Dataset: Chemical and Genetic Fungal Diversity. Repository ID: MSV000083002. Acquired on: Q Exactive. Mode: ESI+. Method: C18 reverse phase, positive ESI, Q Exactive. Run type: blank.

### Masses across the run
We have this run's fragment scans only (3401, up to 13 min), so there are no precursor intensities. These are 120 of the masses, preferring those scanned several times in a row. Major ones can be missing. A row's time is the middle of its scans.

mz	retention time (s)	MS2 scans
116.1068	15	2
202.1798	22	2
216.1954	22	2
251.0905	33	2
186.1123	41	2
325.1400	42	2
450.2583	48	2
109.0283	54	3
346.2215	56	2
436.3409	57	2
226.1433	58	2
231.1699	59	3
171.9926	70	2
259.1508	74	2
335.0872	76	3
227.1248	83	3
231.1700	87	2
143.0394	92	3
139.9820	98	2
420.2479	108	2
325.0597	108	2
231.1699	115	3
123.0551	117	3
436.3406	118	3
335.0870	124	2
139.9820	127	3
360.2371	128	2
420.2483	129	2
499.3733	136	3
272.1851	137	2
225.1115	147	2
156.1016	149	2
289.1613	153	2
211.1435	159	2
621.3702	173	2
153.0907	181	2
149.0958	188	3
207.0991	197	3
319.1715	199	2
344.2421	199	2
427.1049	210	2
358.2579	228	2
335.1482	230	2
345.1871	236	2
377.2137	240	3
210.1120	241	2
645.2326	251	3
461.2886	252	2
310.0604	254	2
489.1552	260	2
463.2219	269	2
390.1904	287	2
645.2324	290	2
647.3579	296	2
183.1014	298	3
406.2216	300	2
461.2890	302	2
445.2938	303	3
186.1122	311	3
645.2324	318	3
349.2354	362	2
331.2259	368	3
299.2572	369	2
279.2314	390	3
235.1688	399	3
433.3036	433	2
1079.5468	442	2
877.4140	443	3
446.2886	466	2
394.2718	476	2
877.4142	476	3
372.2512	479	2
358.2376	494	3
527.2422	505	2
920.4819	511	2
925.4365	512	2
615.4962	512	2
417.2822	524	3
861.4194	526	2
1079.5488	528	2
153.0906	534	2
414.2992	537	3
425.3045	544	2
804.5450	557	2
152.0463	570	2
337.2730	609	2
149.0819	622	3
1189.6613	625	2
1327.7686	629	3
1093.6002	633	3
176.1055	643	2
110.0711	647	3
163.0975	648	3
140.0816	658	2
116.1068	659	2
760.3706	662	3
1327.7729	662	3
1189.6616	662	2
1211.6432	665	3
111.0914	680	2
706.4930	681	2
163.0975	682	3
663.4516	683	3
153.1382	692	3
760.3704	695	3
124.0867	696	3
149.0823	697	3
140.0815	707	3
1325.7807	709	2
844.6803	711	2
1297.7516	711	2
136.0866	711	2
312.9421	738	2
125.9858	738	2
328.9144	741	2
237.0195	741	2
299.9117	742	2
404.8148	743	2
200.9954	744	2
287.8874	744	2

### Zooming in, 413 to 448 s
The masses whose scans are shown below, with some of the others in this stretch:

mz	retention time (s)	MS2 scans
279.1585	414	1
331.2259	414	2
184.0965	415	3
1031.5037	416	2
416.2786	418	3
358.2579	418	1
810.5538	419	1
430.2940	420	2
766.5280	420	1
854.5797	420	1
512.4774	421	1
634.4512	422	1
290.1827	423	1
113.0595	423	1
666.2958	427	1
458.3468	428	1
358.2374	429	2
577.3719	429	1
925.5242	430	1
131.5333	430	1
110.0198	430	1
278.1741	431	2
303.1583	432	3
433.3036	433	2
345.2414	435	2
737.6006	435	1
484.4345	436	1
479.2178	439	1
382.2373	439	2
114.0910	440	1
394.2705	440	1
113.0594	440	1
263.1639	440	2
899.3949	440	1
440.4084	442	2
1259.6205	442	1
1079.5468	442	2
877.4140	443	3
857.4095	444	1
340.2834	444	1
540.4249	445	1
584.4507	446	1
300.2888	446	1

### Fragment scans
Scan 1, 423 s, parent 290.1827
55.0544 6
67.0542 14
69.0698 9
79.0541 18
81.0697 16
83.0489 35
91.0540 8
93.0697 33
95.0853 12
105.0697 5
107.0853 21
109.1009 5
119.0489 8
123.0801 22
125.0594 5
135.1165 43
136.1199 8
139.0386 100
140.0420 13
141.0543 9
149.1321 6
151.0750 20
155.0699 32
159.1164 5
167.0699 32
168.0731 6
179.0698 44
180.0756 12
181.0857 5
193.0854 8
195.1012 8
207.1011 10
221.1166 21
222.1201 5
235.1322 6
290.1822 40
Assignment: Ion formula probably C18H25O3+. The selected precursor is its M+1 isotope peak. Estimated probability 0.64.

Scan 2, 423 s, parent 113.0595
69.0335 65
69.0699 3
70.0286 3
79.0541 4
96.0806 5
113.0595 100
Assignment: The ion is C6H9O2+. Possibly formed in the source. Estimated probability 1.00.
Assigned peaks: 113.0595 C6H9O2+ (precursor) | 69.0699 C5H9+ loss of CO2 | 69.0335 C4H5O+ loss of C2H4O

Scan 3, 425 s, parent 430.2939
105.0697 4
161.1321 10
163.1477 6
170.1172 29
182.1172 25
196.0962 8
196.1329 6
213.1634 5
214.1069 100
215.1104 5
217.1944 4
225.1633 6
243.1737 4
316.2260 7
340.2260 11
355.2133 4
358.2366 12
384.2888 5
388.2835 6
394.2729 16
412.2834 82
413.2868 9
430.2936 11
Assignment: [M+H]+ of C26H39NO4; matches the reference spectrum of CCC(C)c1c(O)c(C(=O)C2C3C(C)CC(C)CC3C=CC2C2(C)OC2C)c(O)n1C.
Assigned peaks: 430.2936 C26H40NO4+ (precursor) | 412.2834 C26H38NO3+ loss of H2O | 394.2729 C26H36NO2+ loss of 2 H2O | 388.2835 C24H38NO3+ loss of C2H2O | 384.2888 C25H38NO2+ loss of CH2O2 | 358.2366 C22H32NO3+ (piece *C1C=CC2CC(C)CC(C)C2C1C(=O)c1c(O)c(C(C)CC)n(C)c1O) | 340.2260 C22H30NO2+ loss of C4H10O2 | 316.2260 C20H30NO2+ | 243.1737 C17H23O+ | 225.1633 C17H21+ | 217.1944 C16H25+ | 214.1069 C10H16NO4+ | 213.1634 C16H21+ | 196.1329 C11H18NO2+ | 196.0962 C10H14NO3+ (piece *C(=O)c1c(O)c(C(C)CC)n(C)c1O) | 182.1172 C10H16NO2+ | 170.1172 C9H16NO2+ (piece *c1c(O)c(C(C)CC)n(C)c1O) | 163.1477 C12H19+ | 161.1321 C12H17+ | 105.0697 C8H9+

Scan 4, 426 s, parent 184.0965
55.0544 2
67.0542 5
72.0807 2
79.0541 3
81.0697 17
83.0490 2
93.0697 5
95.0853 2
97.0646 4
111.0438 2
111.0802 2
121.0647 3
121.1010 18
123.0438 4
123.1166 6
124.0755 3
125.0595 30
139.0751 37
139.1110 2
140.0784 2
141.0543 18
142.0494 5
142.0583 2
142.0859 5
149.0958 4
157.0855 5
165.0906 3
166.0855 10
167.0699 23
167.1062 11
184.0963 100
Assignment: Likely formula C9H13NO3 ([M+H]+, ion C9H14NO3+). Estimated probability 0.93.
Candidates for C9H13NO3 [M+H]+, with the chance of each: 3-Aipta, CC(=O)C1=C(O)C(C(C)C)NC1=O (0.20) | something else (0.80)
Assigned peaks: 184.0963 C9H14NO3+ (precursor) | 167.0699 C9H11O3+ loss of NH3 | 166.0855 C9H12NO2+ loss of H2O | 157.0855 C8H13O3+ loss of HCN | 142.0859 C7H12NO2+ loss of C2H2O | 142.0494 C6H8NO3+ loss of C3H6 | 141.0543 C7H9O3+ loss of C2H5N | 139.0751 C8H11O2+ loss of CH3NO | 125.0595 C7H9O2+ loss of C2H5NO | 124.0755 C7H10NO+ loss of C2H4O2 | 123.0438 C7H7O2+ loss of C2H7NO | 121.0647 C8H9O+ loss of CH5NO2 | 111.0802 C7H11O+ loss of C2H3NO2 | 111.0438 C6H7O2+ loss of C3H7NO | 97.0646 C6H9O+ loss of C3H5NO2 | 95.0853 C7H11+ loss of C2H3NO3 | 93.0697 C7H9+ loss of C2H5NO3 | 83.0490 C5H7O+ | 81.0697 C6H9+ | 79.0541 C6H7+ | 72.0807 C4H10N+ | 67.0542 C5H7+ | 55.0544 C4H7+

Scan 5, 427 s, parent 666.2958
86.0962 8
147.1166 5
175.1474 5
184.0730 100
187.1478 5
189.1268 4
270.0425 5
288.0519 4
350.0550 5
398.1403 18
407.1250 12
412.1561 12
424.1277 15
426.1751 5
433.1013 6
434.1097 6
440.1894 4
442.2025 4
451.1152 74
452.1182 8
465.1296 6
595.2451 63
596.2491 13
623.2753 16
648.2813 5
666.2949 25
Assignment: Ion C35H37FN9O4+; neutral C35H36FN9O4, RDBE 22; structure open.
Assigned peaks: 666.2949 C35H37FN9O4+ (precursor) | 648.2813 C35H35FN9O3+ loss of H2O | 595.2451 C33H32FN6O4+ loss of C2H5N3 | 465.1296 C25H17N6O4+ | 451.1152 C24H15N6O4+ | 189.1268 C13H17O+ | 187.1478 C14H19+ | 175.1474 C13H19+ | 147.1166 C11H15+ | 86.0962 C5H12N+

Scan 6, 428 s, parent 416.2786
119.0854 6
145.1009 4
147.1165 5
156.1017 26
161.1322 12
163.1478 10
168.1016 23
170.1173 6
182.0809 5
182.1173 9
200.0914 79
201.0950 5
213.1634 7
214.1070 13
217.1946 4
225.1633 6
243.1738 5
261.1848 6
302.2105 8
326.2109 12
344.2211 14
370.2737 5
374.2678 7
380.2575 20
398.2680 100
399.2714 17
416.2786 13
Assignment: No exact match. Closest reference: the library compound, CCC(C)c1c(O)c(C(=O)C2C3C(C)CC(C)CC3C=CC2C2(C)OC2C)c(O)n1C ([M+H]+ 430.2952), shifted by -14.0157 (-CH2). So [M+H]+ of C25H37NO4. Likely change: one CH2 fewer (demethylated form or lower homolog). Treat the relationship as a lead only.
Assigned peaks: 416.2786 C25H38NO4+ (precursor) | 398.2680 C25H36NO3+ loss of H2O | 380.2575 C25H34NO2+ loss of 2 H2O | 374.2678 C23H36NO3+ loss of C2H2O | 370.2737 C24H36NO2+ loss of CH2O2 | 344.2211 C21H30NO3+ loss of C4H8O | 326.2109 C21H28NO2+ loss of C4H10O2 | 302.2105 C19H28NO2+ | 261.1848 C17H25O2+ | 243.1738 C17H23O+ | 225.1633 C17H21+ | 217.1946 C16H25+ | 214.1070 C10H16NO4+ | 213.1634 C16H21+ | 200.0914 C9H14NO4+ | 182.1173 C10H16NO2+ | 182.0809 C9H12NO3+ | 170.1173 C9H16NO2+ | 168.1016 C9H14NO2+ | 163.1478 C12H19+ | 161.1322 C12H17+ | 156.1017 C8H14NO2+ | 147.1165 C11H15+ | 145.1009 C11H13+ | 119.0854 C9H11+

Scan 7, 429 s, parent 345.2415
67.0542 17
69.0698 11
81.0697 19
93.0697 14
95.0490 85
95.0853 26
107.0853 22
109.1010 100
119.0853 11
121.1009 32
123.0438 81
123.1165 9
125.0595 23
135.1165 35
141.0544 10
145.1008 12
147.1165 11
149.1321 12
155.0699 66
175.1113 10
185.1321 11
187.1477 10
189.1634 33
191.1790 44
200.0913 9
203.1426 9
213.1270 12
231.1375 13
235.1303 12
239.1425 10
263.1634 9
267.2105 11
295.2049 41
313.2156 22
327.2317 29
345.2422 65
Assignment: The ion is C22H33O3+. Estimated probability 1.00. Likely class: Prenol lipids.
Assigned peaks: 345.2422 C22H33O3+ (precursor) | 327.2317 C22H31O2+ loss of H2O | 313.2156 C21H29O2+ loss of CH4O | 295.2049 C21H27O+ | 267.2105 C20H27+ loss of C2H6O3 | 263.1634 C16H23O3+ loss of C6H10 | 231.1375 C15H19O2+ | 213.1270 C15H17O+ | 203.1426 C14H19O+ | 191.1790 C14H23+ | 189.1634 C14H21+ | 187.1477 C14H19+ | 185.1321 C14H17+ | 175.1113 C12H15O+ | 155.0699 C8H11O3+ | 149.1321 C11H17+ | 147.1165 C11H15+ | 145.1008 C11H13+ | 141.0544 C7H9O3+ | 135.1165 C10H15+ | 125.0595 C7H9O2+ | 123.1165 C9H15+ | 123.0438 C7H7O2+ | 121.1009 C9H13+ | 119.0853 C9H11+ | 109.1010 C8H13+ | 107.0853 C8H11+ | 95.0853 C7H11+ | 95.0490 C6H7O+ | 93.0697 C7H9+ | 81.0697 C6H9+ | 69.0698 C5H9+ | 67.0542 C5H7+

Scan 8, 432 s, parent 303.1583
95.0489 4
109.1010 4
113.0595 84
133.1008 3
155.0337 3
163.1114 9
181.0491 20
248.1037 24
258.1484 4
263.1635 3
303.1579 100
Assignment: The ion is C18H23O4+. Estimated probability 0.98.
Assigned peaks: 303.1579 C18H23O4+ (precursor) | 248.1037 C14H16O4+• | 181.0491 C9H9O4+ | 163.1114 C11H15O+ | 155.0337 C7H7O4+ | 133.1008 C10H13+ | 113.0595 C6H9O2+ | 109.1010 C8H13+ | 95.0489 C6H7O+

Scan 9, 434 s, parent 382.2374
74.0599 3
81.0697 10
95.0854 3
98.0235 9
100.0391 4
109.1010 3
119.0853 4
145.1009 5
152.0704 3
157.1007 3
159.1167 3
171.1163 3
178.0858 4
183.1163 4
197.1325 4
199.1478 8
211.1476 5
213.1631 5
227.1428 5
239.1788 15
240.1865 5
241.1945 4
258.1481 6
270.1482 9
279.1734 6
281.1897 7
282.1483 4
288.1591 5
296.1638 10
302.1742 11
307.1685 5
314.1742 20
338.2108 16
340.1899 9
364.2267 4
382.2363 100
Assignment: The ion is C24H32NO3+. Estimated probability 1.00.
Assigned peaks: 382.2363 C24H32NO3+ (precursor) | 364.2267 C24H30NO2+ loss of H2O | 340.1899 C21H26NO3+ loss of C3H6 | 338.2108 C22H28NO2+ loss of C2H4O | 314.1742 C19H24NO3+ loss of C5H8 | 307.1685 C21H23O2+ loss of C3H9NO | 302.1742 C18H24NO3+ loss of C6H8 | 296.1638 C19H22NO2+ loss of C5H10O | 288.1591 C17H22NO3+ loss of C7H10 | 282.1483 C18H20NO2+ | 281.1897 C20H25O+ | 279.1734 C20H23O+ | 270.1482 C17H20NO2+ | 258.1481 C16H20NO2+ | 241.1945 C18H25+ | 240.1865 C18H24+• | 239.1788 C18H23+ | 227.1428 C16H19O+ | 213.1631 C16H21+ | 211.1476 C16H19+ | 199.1478 C15H19+ | 197.1325 C15H17+ | 183.1163 C14H15+ | 178.0858 C10H12NO2+ | 171.1163 C13H15+ | 159.1167 C12H15+ | 157.1007 C12H13+ | 152.0704 C8H10NO2+ | 145.1009 C11H13+ | 119.0853 C9H11+ | 109.1010 C8H13+ | 100.0391 C4H6NO2+ | 98.0235 C4H4NO2+ | 95.0854 C7H11+ | 81.0697 C6H9+ | 74.0599 C3H8NO+

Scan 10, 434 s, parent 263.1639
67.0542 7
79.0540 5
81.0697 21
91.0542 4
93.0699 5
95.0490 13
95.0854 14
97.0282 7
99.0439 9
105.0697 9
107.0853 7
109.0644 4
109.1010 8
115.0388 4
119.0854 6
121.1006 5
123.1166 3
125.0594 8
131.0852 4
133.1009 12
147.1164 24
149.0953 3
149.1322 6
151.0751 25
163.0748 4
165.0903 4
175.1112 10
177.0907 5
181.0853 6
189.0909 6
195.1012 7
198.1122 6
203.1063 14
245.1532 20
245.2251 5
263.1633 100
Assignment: The ion is C16H23O3+. Estimated probability 1.00.
Candidates for C16H24O4 [M+H-H2O]+, with the chance of each: CC1CCCC=CC2CC(O)CC2C(O)C=CC(=O)O1 (0.28) | something else (0.72)
Assigned peaks: 263.1633 C16H23O3+ (precursor) | 245.1532 C16H21O2+ loss of H2O | 203.1063 C13H15O2+ loss of C3H8O | 195.1012 C11H15O3+ loss of C5H8 | 189.0909 C12H13O2+ loss of C4H10O | 181.0853 C10H13O3+ loss of C6H10 | 177.0907 C11H13O2+ loss of C5H10O | 175.1112 C12H15O+ loss of C4H8O2 | 165.0903 C10H13O2+ loss of C6H10O | 163.0748 C10H11O2+ | 151.0751 C9H11O2+ | 149.1322 C11H17+ | 149.0953 C10H13O+ | 147.1164 C11H15+ | 133.1009 C10H13+ | 131.0852 C10H11+ | 125.0594 C7H9O2+ | 123.1166 C9H15+ | 121.1006 C9H13+ | 119.0854 C9H11+ | 115.0388 C5H7O3+ | 109.1010 C8H13+ | 109.0644 C7H9O+ | 107.0853 C8H11+ | 105.0697 C8H9+ | 99.0439 C5H7O2+ | 97.0282 C5H5O2+ | 95.0854 C7H11+ | 95.0490 C6H7O+ | 93.0699 C7H9+ | 91.0542 C7H7+ | 81.0697 C6H9+ | 79.0540 C6H7+ | 67.0542 C5H7+

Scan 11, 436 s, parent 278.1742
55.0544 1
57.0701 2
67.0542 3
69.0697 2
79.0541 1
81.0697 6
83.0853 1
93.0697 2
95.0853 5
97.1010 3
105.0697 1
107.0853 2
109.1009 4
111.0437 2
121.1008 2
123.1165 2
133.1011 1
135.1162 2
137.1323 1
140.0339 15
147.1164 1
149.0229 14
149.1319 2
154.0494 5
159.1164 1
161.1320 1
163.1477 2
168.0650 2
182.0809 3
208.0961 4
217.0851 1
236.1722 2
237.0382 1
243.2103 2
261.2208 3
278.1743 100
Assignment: Likely formula C16H23NO3 ([M+H]+, ion C16H24NO3+). Estimated probability 0.98.
Candidates for C16H23NO3 [M+H]+, with the chance of each: Cordypyridone B, C=CC1(C)CC(C)CC(C)C1c1c(O)ccn(O)c1=O (0.18) | CC1CC(C)C2c3c(ccn(O)c3=O)OC(C)C2(C)C1 (0.08) | Asperpyridone A, COn1ccc2c(c1=O)C1C(C)CC(C)CC1C(C)O2 (0.04) | Hypocrellutin A, CC1CC(C)C2c3c(ccn(O)c3=O)OC(C)(C1)C2C (0.04) | Methyl pyridoxatin, C=CC1CC(C)CC(C)C1c1c(O)ccn(OC)c1=O (0.03) | something else (0.63)
Assigned peaks: 278.1743 C16H24NO3+ (precursor) | 208.0961 C11H14NO3+ loss of C5H10 | 182.0809 C9H12NO3+ loss of C7H12 | 168.0650 C8H10NO3+ | 163.1477 C12H19+ | 161.1320 C12H17+ | 159.1164 C12H15+ | 154.0494 C7H8NO3+ | 149.1319 C11H17+ | 149.0229 C8H5O3+ | 147.1164 C11H15+ | 140.0339 C6H6NO3+ | 137.1323 C10H17+ | 135.1162 C10H15+ | 133.1011 C10H13+ | 123.1165 C9H15+ | 121.1008 C9H13+ | 111.0437 C6H7O2+ | 109.1009 C8H13+ | 107.0853 C8H11+ | 105.0697 C8H9+ | 97.1010 C7H13+ | 95.0853 C7H11+ | 93.0697 C7H9+ | 83.0853 C6H11+ | 81.0697 C6H9+ | 79.0541 C6H7+ | 69.0697 C5H9+ | 67.0542 C5H7+ | 57.0701 C4H9+ | 55.0544 C4H7+

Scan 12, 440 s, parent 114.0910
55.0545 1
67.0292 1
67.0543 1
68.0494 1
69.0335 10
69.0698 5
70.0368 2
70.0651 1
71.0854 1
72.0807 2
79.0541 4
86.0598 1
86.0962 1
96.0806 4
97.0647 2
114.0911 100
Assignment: The ion is C6H12NO+. Estimated probability 1.00.
Assigned peaks: 114.0911 C6H12NO+ (precursor) | 97.0647 C6H9O+ loss of NH3 | 96.0806 C6H10N+ loss of H2O | 86.0962 C5H12N+ loss of CO | 86.0598 C4H8NO+ loss of C2H4 | 79.0541 C6H7+ loss of H2O + NH3 | 72.0807 C4H10N+ loss of C2H2O | 71.0854 C5H11+ loss of HNCO | 70.0651 C4H8N+ loss of C2H4O | 69.0698 C5H9+ loss of CH3NO | 69.0335 C4H5O+ loss of C2H7N | 68.0494 C4H6N+ loss of C2H6O | 67.0543 C5H7+ loss of CH5NO | 55.0545 C4H7+ loss of C2H5NO

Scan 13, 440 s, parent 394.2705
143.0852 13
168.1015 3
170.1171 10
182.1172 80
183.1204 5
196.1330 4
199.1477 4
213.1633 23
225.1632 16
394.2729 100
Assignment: Ion formula probably C26H36NO2+. Estimated probability 0.64.
Assigned peaks: 394.2729 C26H36NO2+ (precursor) | 225.1632 C17H21+ | 213.1633 C16H21+ | 199.1477 C15H19+ | 196.1330 C11H18NO2+ | 182.1172 C10H16NO2+ | 170.1171 C9H16NO2+ | 168.1015 C9H14NO2+ | 143.0852 C11H11+

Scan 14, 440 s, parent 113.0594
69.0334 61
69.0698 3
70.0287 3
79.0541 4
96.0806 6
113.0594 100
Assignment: The ion is C6H9O2+. Possibly formed in the source. Estimated probability 1.00.
Assigned peaks: 113.0594 C6H9O2+ (precursor) | 69.0698 C5H9+ loss of CO2 | 69.0334 C4H5O+ loss of C2H4O

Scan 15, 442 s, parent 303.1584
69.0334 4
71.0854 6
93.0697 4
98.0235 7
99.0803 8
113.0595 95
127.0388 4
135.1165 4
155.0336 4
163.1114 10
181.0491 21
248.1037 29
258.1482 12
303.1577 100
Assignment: The ion is C18H23O4+. Estimated probability 0.98.
Assigned peaks: 303.1577 C18H23O4+ (precursor) | 248.1037 C14H16O4+• | 181.0491 C9H9O4+ | 163.1114 C11H15O+ | 155.0336 C7H7O4+ | 135.1165 C10H15+ | 127.0388 C6H7O3+ | 113.0595 C6H9O2+ | 99.0803 C6H11O+ | 93.0697 C7H9+ | 71.0854 C5H11+ | 69.0334 C4H5O+

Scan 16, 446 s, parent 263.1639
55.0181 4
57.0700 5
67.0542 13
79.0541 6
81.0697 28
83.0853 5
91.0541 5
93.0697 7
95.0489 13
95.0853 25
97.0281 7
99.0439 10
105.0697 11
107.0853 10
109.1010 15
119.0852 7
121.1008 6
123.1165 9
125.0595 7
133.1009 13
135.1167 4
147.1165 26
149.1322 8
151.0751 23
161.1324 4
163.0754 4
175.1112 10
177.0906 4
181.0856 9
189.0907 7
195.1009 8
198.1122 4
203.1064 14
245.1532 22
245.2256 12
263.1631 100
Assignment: The ion is C16H23O3+. Estimated probability 1.00.
Candidates for C16H24O4 [M+H-H2O]+, with the chance of each: CC1CCCC=CC2CC(O)CC2C(O)C=CC(=O)O1 (0.28) | something else (0.72)
Assigned peaks: 263.1631 C16H23O3+ (precursor) | 245.1532 C16H21O2+ loss of H2O | 203.1064 C13H15O2+ loss of C3H8O | 195.1009 C11H15O3+ loss of C5H8 | 189.0907 C12H13O2+ loss of C4H10O | 181.0856 C10H13O3+ loss of C6H10 | 177.0906 C11H13O2+ loss of C5H10O | 175.1112 C12H15O+ loss of C4H8O2 | 163.0754 C10H11O2+ | 161.1324 C12H17+ | 151.0751 C9H11O2+ | 149.1322 C11H17+ | 147.1165 C11H15+ | 135.1167 C10H15+ | 133.1009 C10H13+ | 125.0595 C7H9O2+ | 123.1165 C9H15+ | 121.1008 C9H13+ | 119.0852 C9H11+ | 109.1010 C8H13+ | 107.0853 C8H11+ | 105.0697 C8H9+ | 99.0439 C5H7O2+ | 97.0281 C5H5O2+ | 95.0853 C7H11+ | 95.0489 C6H7O+ | 93.0697 C7H9+ | 91.0541 C7H7+ | 83.0853 C6H11+ | 81.0697 C6H9+ | 79.0541 C6H7+ | 67.0542 C5H7+ | 57.0700 C4H9+ | 55.0181 C3H3O+

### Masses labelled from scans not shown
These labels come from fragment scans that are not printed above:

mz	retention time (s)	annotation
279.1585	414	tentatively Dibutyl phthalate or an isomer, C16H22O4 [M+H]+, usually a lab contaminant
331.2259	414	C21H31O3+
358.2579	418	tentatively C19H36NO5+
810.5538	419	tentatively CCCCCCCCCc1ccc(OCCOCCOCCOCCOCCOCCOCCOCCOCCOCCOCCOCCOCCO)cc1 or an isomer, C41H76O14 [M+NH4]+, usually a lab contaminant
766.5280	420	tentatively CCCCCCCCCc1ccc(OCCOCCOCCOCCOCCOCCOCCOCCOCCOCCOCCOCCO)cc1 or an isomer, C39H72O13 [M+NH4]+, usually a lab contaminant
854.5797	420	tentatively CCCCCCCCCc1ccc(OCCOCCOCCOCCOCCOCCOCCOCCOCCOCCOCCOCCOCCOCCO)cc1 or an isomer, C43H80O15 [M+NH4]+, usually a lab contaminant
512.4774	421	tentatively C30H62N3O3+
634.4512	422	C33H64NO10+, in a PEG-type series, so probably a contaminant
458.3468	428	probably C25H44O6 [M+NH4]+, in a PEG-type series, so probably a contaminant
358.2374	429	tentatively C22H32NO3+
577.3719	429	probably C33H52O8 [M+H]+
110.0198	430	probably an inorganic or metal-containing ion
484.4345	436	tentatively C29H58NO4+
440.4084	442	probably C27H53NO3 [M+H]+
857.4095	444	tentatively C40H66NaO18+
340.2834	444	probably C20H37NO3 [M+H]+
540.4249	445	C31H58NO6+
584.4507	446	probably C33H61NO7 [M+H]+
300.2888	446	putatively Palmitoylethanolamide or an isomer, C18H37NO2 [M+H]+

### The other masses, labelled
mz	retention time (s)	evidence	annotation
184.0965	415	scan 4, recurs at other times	probably C9H13NO3 [M+H]+ (perhaps background, or a peak's tail)
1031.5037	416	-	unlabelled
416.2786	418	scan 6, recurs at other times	probably C25H37NO4 [M+H]+ (perhaps background, or a peak's tail)
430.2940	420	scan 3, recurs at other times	putatively CCC(C)c1c(O)c(C(=O)C2C3C(C)CC(C)CC3C=CC2C2(C)OC2C)c(O)n1C, C26H39NO4 [M+H]+ (perhaps background, or a peak's tail)
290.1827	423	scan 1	perhaps an isotope peak of C18H25O3+
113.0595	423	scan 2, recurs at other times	C6H9O2+ (perhaps background, or a peak's tail)
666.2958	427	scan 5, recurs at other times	C35H37FN9O4+ (perhaps background, or a peak's tail)
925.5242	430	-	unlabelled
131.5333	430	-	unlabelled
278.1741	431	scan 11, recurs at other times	probably C16H23NO3 [M+H]+ (perhaps background, or a peak's tail)
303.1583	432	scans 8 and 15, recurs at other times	C18H23O4+ (perhaps background, or a peak's tail)
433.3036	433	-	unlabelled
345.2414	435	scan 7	C22H33O3+
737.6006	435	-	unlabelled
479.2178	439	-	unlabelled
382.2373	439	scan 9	C24H32NO3+
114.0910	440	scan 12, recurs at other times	C6H12NO+ (perhaps background, or a peak's tail)
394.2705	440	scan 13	tentatively C26H36NO2+
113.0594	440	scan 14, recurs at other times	C6H9O2+ (perhaps background, or a peak's tail)
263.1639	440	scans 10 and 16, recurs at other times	C16H23O3+ (perhaps background, or a peak's tail)
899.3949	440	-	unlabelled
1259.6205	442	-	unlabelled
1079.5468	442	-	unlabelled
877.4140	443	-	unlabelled